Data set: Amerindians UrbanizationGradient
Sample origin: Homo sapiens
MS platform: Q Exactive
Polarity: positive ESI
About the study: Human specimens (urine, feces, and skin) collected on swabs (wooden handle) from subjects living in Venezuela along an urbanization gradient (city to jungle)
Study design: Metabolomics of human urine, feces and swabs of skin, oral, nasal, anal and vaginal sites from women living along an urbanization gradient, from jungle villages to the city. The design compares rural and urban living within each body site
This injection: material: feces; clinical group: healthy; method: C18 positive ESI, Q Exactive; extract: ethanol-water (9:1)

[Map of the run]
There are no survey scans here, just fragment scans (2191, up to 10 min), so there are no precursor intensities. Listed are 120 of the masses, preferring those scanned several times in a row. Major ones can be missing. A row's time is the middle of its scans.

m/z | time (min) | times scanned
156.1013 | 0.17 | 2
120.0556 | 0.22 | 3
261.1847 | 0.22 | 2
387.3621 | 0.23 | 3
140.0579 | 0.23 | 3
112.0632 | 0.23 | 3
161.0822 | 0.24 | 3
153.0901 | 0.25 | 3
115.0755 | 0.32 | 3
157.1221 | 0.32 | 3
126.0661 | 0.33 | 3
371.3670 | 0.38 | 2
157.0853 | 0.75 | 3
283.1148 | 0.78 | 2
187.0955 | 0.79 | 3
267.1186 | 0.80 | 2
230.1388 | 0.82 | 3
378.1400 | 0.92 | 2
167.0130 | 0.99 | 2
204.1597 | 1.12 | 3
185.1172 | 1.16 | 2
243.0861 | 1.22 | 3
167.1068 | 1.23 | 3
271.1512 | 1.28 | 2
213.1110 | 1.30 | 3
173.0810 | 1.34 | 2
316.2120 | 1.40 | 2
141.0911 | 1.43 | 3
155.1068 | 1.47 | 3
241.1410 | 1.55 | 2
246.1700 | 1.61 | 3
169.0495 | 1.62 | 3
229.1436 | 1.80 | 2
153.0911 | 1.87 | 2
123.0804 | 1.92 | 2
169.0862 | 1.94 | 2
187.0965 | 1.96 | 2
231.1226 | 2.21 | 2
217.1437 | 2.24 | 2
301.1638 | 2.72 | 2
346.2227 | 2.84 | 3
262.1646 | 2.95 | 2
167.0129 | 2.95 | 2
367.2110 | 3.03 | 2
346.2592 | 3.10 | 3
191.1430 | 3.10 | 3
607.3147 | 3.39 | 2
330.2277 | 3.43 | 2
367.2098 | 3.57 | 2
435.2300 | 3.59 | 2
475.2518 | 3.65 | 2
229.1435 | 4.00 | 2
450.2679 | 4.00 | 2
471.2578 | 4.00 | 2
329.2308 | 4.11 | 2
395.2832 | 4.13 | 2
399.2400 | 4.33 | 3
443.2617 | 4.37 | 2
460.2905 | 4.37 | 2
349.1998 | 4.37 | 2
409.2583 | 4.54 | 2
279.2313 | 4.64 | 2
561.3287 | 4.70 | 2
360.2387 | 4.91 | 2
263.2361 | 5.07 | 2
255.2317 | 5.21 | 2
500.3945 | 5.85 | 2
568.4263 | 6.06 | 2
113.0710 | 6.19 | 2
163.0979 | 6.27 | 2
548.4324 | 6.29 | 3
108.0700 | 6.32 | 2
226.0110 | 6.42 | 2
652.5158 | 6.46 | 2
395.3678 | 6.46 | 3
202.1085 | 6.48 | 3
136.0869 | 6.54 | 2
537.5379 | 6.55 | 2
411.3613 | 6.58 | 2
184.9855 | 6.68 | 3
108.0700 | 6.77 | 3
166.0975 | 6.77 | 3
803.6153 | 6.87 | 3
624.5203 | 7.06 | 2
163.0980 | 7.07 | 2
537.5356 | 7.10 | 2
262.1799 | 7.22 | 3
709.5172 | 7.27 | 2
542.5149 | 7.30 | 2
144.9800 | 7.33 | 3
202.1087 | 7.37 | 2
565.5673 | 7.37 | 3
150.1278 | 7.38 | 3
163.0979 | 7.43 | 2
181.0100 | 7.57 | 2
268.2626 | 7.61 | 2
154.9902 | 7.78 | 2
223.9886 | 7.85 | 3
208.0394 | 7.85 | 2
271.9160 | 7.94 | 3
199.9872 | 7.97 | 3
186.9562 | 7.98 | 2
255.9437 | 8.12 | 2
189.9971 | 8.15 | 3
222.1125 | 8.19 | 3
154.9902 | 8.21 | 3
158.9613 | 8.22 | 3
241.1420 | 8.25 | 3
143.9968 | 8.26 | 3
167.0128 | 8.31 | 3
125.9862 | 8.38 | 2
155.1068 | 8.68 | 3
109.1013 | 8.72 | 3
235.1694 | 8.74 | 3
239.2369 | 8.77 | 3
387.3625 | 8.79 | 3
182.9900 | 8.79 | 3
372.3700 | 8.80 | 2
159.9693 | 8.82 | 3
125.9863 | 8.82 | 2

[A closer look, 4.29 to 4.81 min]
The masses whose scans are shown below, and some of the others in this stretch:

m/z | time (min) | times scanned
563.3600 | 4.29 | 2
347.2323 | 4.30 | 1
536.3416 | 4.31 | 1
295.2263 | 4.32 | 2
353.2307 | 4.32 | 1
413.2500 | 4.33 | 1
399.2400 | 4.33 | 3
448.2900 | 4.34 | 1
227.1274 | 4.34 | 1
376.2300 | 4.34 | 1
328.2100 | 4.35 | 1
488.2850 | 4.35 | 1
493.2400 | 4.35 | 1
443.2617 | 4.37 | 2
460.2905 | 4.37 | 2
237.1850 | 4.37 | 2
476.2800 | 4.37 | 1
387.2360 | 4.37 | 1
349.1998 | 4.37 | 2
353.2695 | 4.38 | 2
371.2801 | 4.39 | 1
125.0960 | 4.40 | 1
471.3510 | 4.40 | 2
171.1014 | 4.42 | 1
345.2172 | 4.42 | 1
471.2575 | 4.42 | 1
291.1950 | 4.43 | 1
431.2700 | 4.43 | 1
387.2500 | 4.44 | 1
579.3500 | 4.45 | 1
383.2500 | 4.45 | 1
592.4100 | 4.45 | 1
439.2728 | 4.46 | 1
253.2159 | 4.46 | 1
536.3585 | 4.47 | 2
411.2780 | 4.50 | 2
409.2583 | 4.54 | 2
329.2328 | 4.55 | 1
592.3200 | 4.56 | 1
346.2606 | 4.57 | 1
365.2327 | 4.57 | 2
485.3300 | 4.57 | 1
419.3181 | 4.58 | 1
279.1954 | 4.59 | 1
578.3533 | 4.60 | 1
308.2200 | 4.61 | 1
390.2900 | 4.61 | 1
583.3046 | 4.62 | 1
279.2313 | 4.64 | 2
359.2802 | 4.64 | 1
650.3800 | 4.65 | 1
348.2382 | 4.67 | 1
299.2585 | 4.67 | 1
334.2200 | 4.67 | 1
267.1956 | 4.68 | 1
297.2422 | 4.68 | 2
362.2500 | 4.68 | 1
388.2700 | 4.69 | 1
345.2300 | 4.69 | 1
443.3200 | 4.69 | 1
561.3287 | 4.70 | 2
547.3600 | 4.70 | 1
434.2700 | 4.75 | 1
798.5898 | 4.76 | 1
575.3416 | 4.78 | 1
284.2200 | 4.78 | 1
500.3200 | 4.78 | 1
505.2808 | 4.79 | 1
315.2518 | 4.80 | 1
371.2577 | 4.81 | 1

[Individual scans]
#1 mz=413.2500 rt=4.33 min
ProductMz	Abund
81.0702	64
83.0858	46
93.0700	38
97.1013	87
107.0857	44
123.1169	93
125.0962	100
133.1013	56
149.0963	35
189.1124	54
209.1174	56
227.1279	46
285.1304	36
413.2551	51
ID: Low-mass fragments fit 123.1169 C9H15+, 107.0857 C8H11+, 97.1013 C7H13+, 93.0700 C7H9+, 83.0858 C6H11+, 81.0702 C6H9+.

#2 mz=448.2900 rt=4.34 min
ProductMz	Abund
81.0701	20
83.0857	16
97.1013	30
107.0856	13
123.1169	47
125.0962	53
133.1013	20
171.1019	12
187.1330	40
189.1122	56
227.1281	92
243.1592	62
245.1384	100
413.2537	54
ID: Best ion formula, uncertain: C22H42NO8+.
Peak formulas, by exact mass: 81.0701 = C6H9+; 83.0857 = C6H11+; 97.1013 = C7H13+; 107.0856 = C8H11+; 123.1169 = C9H15+; 171.1019 = C9H15O3+; 187.1330 = C10H19O3+; 189.1122 = C9H17O4+; 227.1281 = C12H19O4+; 243.1592 = C13H23O4+; 245.1384 = C12H21O5+; 413.2537 = C22H37O7+ loss of H2O + NH3

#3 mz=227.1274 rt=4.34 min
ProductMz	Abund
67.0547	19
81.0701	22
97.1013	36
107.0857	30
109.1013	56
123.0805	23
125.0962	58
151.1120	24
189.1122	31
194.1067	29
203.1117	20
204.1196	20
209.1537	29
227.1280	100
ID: Ion C12H19O4+, likely [M+H]+ of C12H18O4; structure open. Confidence 0.73.
Peak formulas, by exact mass: 67.0547 = C5H7+ loss of C7H12O4; 81.0701 = C6H9+ loss of C6H10O4; 97.1013 = C7H13+ loss of C5H6O4; 107.0857 = C8H11+ loss of C4H8O4; 109.1013 = C8H13+ loss of C4H6O4; 151.1120 = C10H15O+ loss of C2H4O3; 189.1122 = C9H17O4+ loss of C3H2; 227.1280 = precursor

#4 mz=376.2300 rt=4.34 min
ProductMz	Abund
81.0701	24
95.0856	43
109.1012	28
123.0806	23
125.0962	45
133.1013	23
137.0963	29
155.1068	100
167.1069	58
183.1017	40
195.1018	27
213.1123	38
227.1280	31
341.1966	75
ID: Low-mass fragments fit 109.1012 C8H13+, 95.0856 C7H11+, 81.0701 C6H9+.

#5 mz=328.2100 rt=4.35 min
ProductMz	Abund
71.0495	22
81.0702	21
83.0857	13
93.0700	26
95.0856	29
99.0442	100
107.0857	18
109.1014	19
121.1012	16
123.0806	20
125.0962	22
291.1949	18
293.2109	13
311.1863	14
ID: Best ion formula, uncertain: C17H30NO5+. A better scan would help confirm this. Confidence 0.70.
Peak formulas, by exact mass: 71.0495 = C4H7O+; 81.0702 = C6H9+; 83.0857 = C6H11+; 93.0700 = C7H9+; 95.0856 = C7H11+; 99.0442 = C5H7O2+; 107.0857 = C8H11+; 109.1014 = C8H13+; 311.1863 = C17H27O5+ loss of NH3

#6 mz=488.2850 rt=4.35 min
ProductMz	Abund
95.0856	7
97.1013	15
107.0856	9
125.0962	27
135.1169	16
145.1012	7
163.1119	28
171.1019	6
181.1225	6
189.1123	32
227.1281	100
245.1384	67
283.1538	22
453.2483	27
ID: Ion C24H42NO9+, likely [M+NH4]+ of C24H38O9; structure open. Another ion of the same compound would help confirm this. Confidence 0.74.
Peak formulas, by exact mass: 95.0856 = C7H11+; 97.1013 = C7H13+; 107.0856 = C8H11+; 135.1169 = C10H15+; 145.1012 = C11H13+; 163.1119 = C11H15O+; 171.1019 = C9H15O3+; 181.1225 = C11H17O2+; 189.1123 = C9H17O4+; 227.1281 = C12H19O4+; 245.1384 = C12H21O5+; 283.1538 = C15H23O5+; 453.2483 = C24H37O8+ loss of H2O + NH3

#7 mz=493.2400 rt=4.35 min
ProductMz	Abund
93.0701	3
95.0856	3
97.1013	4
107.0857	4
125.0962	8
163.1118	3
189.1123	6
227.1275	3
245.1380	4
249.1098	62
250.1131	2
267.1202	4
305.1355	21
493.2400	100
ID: Elutes with scan 6, and the two masses fit one molecule, C24H38O9, as [M+NH4]+ there and [M+Na]+ here. That would make the ion C24H38NaO9+.
Peak formulas, by exact mass: 93.0701 = C7H9+; 95.0856 = C7H11+; 97.1013 = C7H13+; 107.0857 = C8H11+; 163.1118 = C11H15O+; 189.1123 = C9H17O4+; 227.1275 = C12H19O4+; 245.1380 = C12H21O5+; 249.1098 = C12H18NaO4+; 267.1202 = C12H20NaO5+; 305.1355 = C15H22NaO5+ loss of C9H16O4; 493.2400 = precursor

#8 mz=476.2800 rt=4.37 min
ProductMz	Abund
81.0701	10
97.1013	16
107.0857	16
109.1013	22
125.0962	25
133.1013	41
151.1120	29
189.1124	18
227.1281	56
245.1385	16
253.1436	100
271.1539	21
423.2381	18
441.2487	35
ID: Low-mass fragments fit 109.1013 C8H13+, 107.0857 C8H11+, 97.1013 C7H13+, 81.0701 C6H9+.

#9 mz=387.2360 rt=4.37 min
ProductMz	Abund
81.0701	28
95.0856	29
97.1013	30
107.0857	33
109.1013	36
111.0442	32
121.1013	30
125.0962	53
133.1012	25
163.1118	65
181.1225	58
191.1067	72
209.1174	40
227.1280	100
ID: Low-mass fragments fit 109.1013 C8H13+, 107.0857 C8H11+, 97.1013 C7H13+, 95.0856 C7H11+, 81.0701 C6H9+. Tentative formulas, best first: C20H35O7+ 0.29. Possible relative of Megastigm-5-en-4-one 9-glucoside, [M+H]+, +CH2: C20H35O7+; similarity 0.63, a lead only.

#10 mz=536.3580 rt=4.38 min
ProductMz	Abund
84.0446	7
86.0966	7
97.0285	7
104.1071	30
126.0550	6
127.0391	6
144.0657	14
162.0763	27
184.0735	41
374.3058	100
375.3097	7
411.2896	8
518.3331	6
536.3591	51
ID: Neutral losses: C6H10O5 to 374.3058. Tentative formulas, best first: C30H50NO7+ 0.78. Under C30H50NO7+: fragment formulas: 411.2896 C27H39O3+, 374.3058 C24H40NO2+, 162.0763 C6H12NO4+, 127.0391 C6H7O3+, 97.0285 C5H5O2+.

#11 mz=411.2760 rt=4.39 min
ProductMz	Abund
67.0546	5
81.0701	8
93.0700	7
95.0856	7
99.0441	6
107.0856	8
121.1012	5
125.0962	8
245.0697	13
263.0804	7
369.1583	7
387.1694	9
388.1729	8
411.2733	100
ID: Ion formula C23H39O6+; adduct and structure open. A better scan would help confirm this. Confidence 0.90.
Peak formulas, by exact mass: 67.0546 = C5H7+; 81.0701 = C6H9+; 93.0700 = C7H9+; 95.0856 = C7H11+; 99.0441 = C5H7O2+; 107.0856 = C8H11+; 411.2733 = precursor

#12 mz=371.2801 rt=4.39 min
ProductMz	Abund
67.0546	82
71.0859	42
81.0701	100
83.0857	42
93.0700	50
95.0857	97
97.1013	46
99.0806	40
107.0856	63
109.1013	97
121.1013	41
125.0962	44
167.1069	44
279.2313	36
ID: Ion C21H39O5+, likely [M+H]+ of C21H38O5; structure open. Confidence 0.71.
Peak formulas, by exact mass: 67.0546 = C5H7+; 71.0859 = C5H11+; 81.0701 = C6H9+; 83.0857 = C6H11+; 93.0700 = C7H9+; 95.0857 = C7H11+; 97.1013 = C7H13+; 99.0806 = C6H11O+; 107.0856 = C8H11+; 109.1013 = C8H13+; 167.1069 = C10H15O2+; 279.2313 = C18H31O2+ loss of C3H8O3

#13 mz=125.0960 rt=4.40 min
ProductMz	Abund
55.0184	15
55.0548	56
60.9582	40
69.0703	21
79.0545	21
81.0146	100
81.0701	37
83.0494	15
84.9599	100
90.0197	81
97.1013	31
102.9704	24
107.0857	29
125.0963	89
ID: Ion formula C8H13O+; adduct and structure open. Some main peaks are unassigned, so the spectrum may be mixed.

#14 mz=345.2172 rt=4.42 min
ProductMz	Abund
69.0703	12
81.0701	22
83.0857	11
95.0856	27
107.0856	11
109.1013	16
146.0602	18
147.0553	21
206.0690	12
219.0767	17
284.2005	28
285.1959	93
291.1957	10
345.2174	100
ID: Ion C20H29N2O3+, likely [M+H]+ of C20H28N2O3; structure open. A better scan would help confirm this. Confidence 0.80.
Peak formulas, by exact mass: 69.0703 = C5H9+; 81.0701 = C6H9+; 83.0857 = C6H11+; 95.0856 = C7H11+; 107.0856 = C8H11+; 109.1013 = C8H13+; 146.0602 = C9H8NO+ loss of C11H21NO2; 147.0553 = C8H7N2O+ loss of C12H22O2; 206.0690 = C10H10N2O3+•; 219.0767 = C11H11N2O3+ loss of C9H18; 284.2005 = C19H26NO+ loss of CH3NO2; 285.1959 = C18H25N2O+ loss of C2H4O2; 291.1957 = C18H27O3+ loss of C2H2N2; 345.2174 = precursor

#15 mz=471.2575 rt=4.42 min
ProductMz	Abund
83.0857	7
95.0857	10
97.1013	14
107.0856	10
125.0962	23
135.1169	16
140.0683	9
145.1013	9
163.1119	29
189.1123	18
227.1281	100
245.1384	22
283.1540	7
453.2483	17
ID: Comes out with scan 6, and together they fit one molecule, C24H38O9, as [M+NH4]+ there and [M+H]+ here. The ion is then C24H39O9+.
Peak formulas, by exact mass: 83.0857 = C6H11+; 95.0857 = C7H11+; 97.1013 = C7H13+; 107.0856 = C8H11+; 135.1169 = C10H15+; 145.1013 = C11H13+; 163.1119 = C11H15O+; 189.1123 = C9H17O4+; 227.1281 = C12H19O4+; 245.1384 = C12H21O5+; 283.1540 = C15H23O5+ loss of C9H16O4; 453.2483 = C24H37O8+ loss of H2O

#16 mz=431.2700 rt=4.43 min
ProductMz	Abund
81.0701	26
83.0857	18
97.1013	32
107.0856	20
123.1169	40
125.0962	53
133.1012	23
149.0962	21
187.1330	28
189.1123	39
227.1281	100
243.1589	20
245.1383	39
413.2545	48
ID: Low-mass fragments fit 123.1169 C9H15+, 107.0856 C8H11+, 97.1013 C7H13+, 83.0857 C6H11+, 81.0701 C6H9+.

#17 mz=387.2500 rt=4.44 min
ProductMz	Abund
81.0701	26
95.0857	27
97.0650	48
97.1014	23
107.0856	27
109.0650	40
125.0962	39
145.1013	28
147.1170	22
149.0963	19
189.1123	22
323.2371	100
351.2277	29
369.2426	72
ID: Ion C24H35O4+, likely [M+H]+ of C24H34O4; structure open. Confidence 0.87.
Peak formulas, by exact mass: 81.0701 = C6H9+; 95.0857 = C7H11+; 97.0650 = C6H9O+; 97.1014 = C7H13+; 107.0856 = C8H11+; 109.0650 = C7H9O+; 145.1013 = C11H13+; 147.1170 = C11H15+; 149.0963 = C10H13O+; 189.1123 = C9H17O4+ loss of C15H18; 323.2371 = C23H31O+ loss of CH2O2 + H2O; 369.2426 = C24H33O3+ loss of H2O
Candidates for C24H34O4 [M+H]+, with the chance of each: 3,12-Dioxochol-4-en-24-oic Acid, CC(CCC(=O)O)C1CCC2C3CCC4=CC(=O)CCC4(C)C3CC(=O)C12C 0.41; none of these 0.59

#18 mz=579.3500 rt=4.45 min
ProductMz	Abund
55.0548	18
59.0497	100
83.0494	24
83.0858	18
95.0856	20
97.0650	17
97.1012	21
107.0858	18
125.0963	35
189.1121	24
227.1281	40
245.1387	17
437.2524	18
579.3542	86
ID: Low-mass fragments fit 107.0858 C8H11+, 97.1012 C7H13+, 95.0856 C7H11+, 83.0858 C6H11+, 59.0497 C3H7O+, 55.0548 C4H7+. Tentative formulas, best first: C30H52NaO9+ 0.15; C32H51O9+ 0.08.

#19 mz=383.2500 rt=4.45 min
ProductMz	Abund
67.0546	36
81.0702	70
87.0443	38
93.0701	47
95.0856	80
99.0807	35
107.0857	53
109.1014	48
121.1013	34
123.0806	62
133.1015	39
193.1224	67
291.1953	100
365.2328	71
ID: Low-mass fragments fit 109.1014 C8H13+, 107.0857 C8H11+, 95.0856 C7H11+, 93.0701 C7H9+, 87.0443 C4H7O2+, 81.0702 C6H9+, 67.0546 C5H7+.

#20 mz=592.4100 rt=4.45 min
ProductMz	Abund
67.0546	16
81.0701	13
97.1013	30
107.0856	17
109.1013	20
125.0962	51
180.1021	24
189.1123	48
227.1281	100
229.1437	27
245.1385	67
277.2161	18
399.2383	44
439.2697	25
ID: Low-mass fragments fit 109.1013 C8H13+, 107.0856 C8H11+, 97.1013 C7H13+, 81.0701 C6H9+, 67.0546 C5H7+.

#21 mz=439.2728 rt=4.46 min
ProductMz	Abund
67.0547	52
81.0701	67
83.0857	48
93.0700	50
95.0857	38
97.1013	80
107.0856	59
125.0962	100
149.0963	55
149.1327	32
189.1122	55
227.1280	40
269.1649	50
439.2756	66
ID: Low-mass fragments fit 149.1327 C11H17+, 107.0856 C8H11+, 97.1013 C7H13+, 95.0857 C7H11+, 93.0700 C7H9+, 83.0857 C6H11+, 81.0701 C6H9+, 67.0547 C5H7+. Tentative formulas, best first: C21H43O7S+ 0.21.

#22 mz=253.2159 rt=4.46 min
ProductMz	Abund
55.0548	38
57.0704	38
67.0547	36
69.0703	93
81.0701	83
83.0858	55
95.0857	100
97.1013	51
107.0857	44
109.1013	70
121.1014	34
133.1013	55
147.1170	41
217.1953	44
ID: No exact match. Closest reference: FA 18:1 ([M+H]+ 283.2632), shifted by -30.0470 (-C2H6). Ion C16H29O2+, neutral C16H28O2. The link is tentative.
Peak formulas, by exact mass: 55.0548 = C4H7+ loss of C12H22O2; 57.0704 = C4H9+ loss of C12H20O2; 67.0547 = C5H7+ loss of C11H22O2; 69.0703 = C5H9+ loss of C11H20O2; 81.0701 = C6H9+ loss of C10H20O2; 83.0858 = C6H11+ loss of C10H18O2; 95.0857 = C7H11+ loss of C9H18O2; 97.1013 = C7H13+ loss of C9H16O2; 107.0857 = C8H11+ loss of C8H18O2; 109.1013 = C8H13+ loss of C8H16O2; 217.1953 = C16H25+ loss of 2 H2O

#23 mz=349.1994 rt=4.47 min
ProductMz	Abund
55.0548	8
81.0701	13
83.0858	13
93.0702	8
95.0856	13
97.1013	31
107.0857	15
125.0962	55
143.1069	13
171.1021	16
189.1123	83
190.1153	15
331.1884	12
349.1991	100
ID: Ion C18H30NaO5+, likely [M+Na]+ of C18H30O5; structure open. Confidence 0.75.
Peak formulas, by exact mass: 55.0548 = C4H7+; 81.0701 = C6H9+; 83.0858 = C6H11+; 93.0702 = C7H9+; 95.0856 = C7H11+; 97.1013 = C7H13+; 107.0857 = C8H11+; 143.1069 = C8H15O2+; 171.1021 = C9H15O3+ loss of C9H15NaO2; 189.1123 = C9H17O4+ loss of C9H13NaO; 331.1884 = C18H28NaO4+ loss of H2O; 349.1991 = precursor

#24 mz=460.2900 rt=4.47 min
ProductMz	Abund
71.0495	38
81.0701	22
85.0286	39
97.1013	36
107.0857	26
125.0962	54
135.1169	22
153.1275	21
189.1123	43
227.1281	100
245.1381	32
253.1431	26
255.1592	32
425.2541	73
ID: Ion C23H42NO8+, likely [M+NH4]+ of C23H38O8; structure open. Confidence 0.76.
Peak formulas, by exact mass: 71.0495 = C4H7O+; 81.0701 = C6H9+; 85.0286 = C4H5O2+; 97.1013 = C7H13+; 107.0857 = C8H11+; 135.1169 = C10H15+; 153.1275 = C10H17O+; 189.1123 = C9H17O4+; 227.1281 = C12H19O4+; 245.1381 = C12H21O5+; 253.1431 = C14H21O4+; 255.1592 = C14H23O4+; 425.2541 = C23H37O7+ loss of H2O + NH3

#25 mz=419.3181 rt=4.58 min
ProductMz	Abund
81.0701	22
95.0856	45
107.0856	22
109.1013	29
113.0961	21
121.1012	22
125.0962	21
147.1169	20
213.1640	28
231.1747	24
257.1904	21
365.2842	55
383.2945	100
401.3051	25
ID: Ion formula C26H43O4+; adduct and structure open. Confidence 0.99.
Peak formulas, by exact mass: 81.0701 = C6H9+; 95.0856 = C7H11+; 107.0856 = C8H11+; 109.1013 = C8H13+; 113.0961 = C7H13O+; 147.1169 = C11H15+; 213.1640 = C16H21+; 231.1747 = C16H23O+ loss of C10H20O3; 257.1904 = C18H25O+ loss of C8H18O3; 365.2842 = C26H37O+ loss of 3 H2O; 383.2945 = C26H39O2+ loss of 2 H2O; 401.3051 = C26H41O3+ loss of H2O

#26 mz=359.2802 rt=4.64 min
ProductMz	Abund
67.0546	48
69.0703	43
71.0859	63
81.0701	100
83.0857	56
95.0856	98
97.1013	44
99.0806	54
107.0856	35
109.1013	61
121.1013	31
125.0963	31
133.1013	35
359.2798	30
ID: Low-mass fragments fit 109.1013 C8H13+, 107.0856 C8H11+, 97.1013 C7H13+, 95.0856 C7H11+, 83.0857 C6H11+, 81.0701 C6H9+, 71.0859 C5H11+, 69.0703 C5H9+, 67.0546 C5H7+. Tentative formulas, best first: C21H35N4O+ 0.09.

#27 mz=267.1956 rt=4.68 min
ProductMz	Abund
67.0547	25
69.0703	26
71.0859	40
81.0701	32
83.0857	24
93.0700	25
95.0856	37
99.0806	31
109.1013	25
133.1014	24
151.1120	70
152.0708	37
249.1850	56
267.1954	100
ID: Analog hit: FA 18:3;O | [M+H]+ | delta -28.0313 | -C2H4. Likely C16H26O3, observed as [M+H]+. Treat the relationship as a lead only.
Peak formulas, by exact mass: 67.0547 = C5H7+; 69.0703 = C5H9+ loss of C11H18O3; 71.0859 = C5H11+ loss of C11H16O3; 81.0701 = C6H9+ loss of C10H18O3; 83.0857 = C6H11+ loss of C10H16O3; 93.0700 = C7H9+ loss of C9H18O3; 95.0856 = C7H11+ loss of C9H16O3; 99.0806 = C6H11O+ loss of C10H16O2; 109.1013 = C8H13+ loss of C8H14O3; 151.1120 = C10H15O+ loss of C6H12O2; 249.1850 = C16H25O2+ loss of H2O; 267.1954 = precursor

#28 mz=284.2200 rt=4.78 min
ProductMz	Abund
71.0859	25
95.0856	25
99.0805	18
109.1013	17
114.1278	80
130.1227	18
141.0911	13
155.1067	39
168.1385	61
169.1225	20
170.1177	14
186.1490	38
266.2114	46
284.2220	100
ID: Ion formula C16H30NO3+; adduct and structure open. Confidence 0.99.
Peak formulas, by exact mass: 71.0859 = C5H11+; 95.0856 = C7H11+ loss of C9H19NO3; 99.0805 = C6H11O+ loss of C10H19NO2; 109.1013 = C8H13+ loss of C8H17NO3; 114.1278 = C7H16N+ loss of C9H14O3; 130.1227 = C7H16NO+ loss of C9H14O2; 141.0911 = C8H13O2+ loss of C8H17NO; 155.1067 = C9H15O2+ loss of C7H15NO; 168.1385 = C10H18NO+ loss of C6H12O2; 169.1225 = C10H17O2+ loss of C6H13NO; 170.1177 = C9H16NO2+ loss of C7H14O; 186.1490 = C10H20NO2+ loss of C6H10O; 266.2114 = C16H28NO2+ loss of H2O; 284.2220 = precursor

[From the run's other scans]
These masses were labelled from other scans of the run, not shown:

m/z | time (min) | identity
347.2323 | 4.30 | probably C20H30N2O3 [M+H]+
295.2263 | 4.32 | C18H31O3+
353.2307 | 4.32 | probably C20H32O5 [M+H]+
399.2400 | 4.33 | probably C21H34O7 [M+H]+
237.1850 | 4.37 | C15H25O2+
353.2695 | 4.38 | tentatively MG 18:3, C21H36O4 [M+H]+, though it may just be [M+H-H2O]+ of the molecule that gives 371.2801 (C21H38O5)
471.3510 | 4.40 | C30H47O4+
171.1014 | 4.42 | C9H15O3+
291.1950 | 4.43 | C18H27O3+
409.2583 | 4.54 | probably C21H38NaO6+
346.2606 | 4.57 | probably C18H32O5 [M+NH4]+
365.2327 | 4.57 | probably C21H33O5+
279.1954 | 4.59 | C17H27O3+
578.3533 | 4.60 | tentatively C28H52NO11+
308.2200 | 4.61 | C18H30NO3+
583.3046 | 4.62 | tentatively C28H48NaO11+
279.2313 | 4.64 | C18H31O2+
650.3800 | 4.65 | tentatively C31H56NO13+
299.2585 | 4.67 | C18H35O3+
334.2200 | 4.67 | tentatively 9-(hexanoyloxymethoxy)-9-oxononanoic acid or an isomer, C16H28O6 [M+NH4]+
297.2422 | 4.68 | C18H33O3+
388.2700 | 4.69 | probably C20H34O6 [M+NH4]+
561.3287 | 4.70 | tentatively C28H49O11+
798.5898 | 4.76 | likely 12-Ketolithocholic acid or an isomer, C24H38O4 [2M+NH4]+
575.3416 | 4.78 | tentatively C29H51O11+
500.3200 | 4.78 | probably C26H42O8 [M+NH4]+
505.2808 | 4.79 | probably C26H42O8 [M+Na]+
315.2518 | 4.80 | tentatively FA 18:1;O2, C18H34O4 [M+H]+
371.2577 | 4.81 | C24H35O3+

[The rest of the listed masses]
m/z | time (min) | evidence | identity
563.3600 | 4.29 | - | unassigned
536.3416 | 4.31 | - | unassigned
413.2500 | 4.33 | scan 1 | unassigned
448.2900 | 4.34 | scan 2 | tentatively C22H42NO8+
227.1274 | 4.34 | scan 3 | probably C12H18O4 [M+H]+
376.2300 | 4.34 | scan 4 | unassigned
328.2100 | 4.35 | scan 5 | tentatively C17H30NO5+
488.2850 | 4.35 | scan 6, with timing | probably [M+NH4]+ of the molecule that gives 471.2575 (C24H38O9)
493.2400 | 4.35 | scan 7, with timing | probably [M+Na]+ of the molecule that gives 471.2575 (C24H38O9)
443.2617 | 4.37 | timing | probably [M+H]+ of the molecule that gives 460.2905 (C23H38O8)
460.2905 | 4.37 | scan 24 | probably C23H38O8 [M+NH4]+
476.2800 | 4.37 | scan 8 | unassigned
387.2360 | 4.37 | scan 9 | unassigned
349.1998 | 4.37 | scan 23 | probably C18H30O5 [M+Na]+
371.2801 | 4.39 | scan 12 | probably C21H38O5 [M+H]+
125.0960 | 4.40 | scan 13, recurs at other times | probably C8H13O+ (the spectrum may be mixed) (perhaps background, or a peak's tail)
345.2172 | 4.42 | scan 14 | probably C20H28N2O3 [M+H]+
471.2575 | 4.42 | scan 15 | probably C24H38O9 [M+H]+
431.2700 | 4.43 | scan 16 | unassigned
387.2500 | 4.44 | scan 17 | probably C24H34O4 [M+H]+
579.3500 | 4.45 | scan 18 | unassigned
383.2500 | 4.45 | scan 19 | unassigned
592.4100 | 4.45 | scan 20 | unassigned
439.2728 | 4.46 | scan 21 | unassigned
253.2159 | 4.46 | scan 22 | probably C16H28O2 [M+H]+
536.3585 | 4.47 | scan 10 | unassigned
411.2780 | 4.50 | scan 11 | probably C23H39O6+
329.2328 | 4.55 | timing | probably [M+H]+ of the molecule that gives 346.2606 (C18H32O5)
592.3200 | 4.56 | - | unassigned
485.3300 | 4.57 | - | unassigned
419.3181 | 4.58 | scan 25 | C26H43O4+
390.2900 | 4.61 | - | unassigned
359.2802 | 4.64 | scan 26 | unassigned
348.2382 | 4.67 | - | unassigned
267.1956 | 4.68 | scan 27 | probably C16H26O3 [M+H]+
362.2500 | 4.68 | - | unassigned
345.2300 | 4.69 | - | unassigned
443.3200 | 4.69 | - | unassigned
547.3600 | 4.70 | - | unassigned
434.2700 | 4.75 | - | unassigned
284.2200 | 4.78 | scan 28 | C16H30NO3+

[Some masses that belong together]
- At 4.37 min, 2 masses probably come from one molecule, C23H38O8: 460.2905 [M+NH4]+ and 443.2617 [M+H]+.
- At 4.42 min, 3 masses probably come from one molecule, C24H38O9: 471.2575 [M+H]+, 493.2400 [M+Na]+ and 488.2850 [M+NH4]+.
- At 4.57 min, 2 masses probably come from one molecule, C18H32O5: 346.2606 [M+NH4]+ and 329.2328 [M+H]+.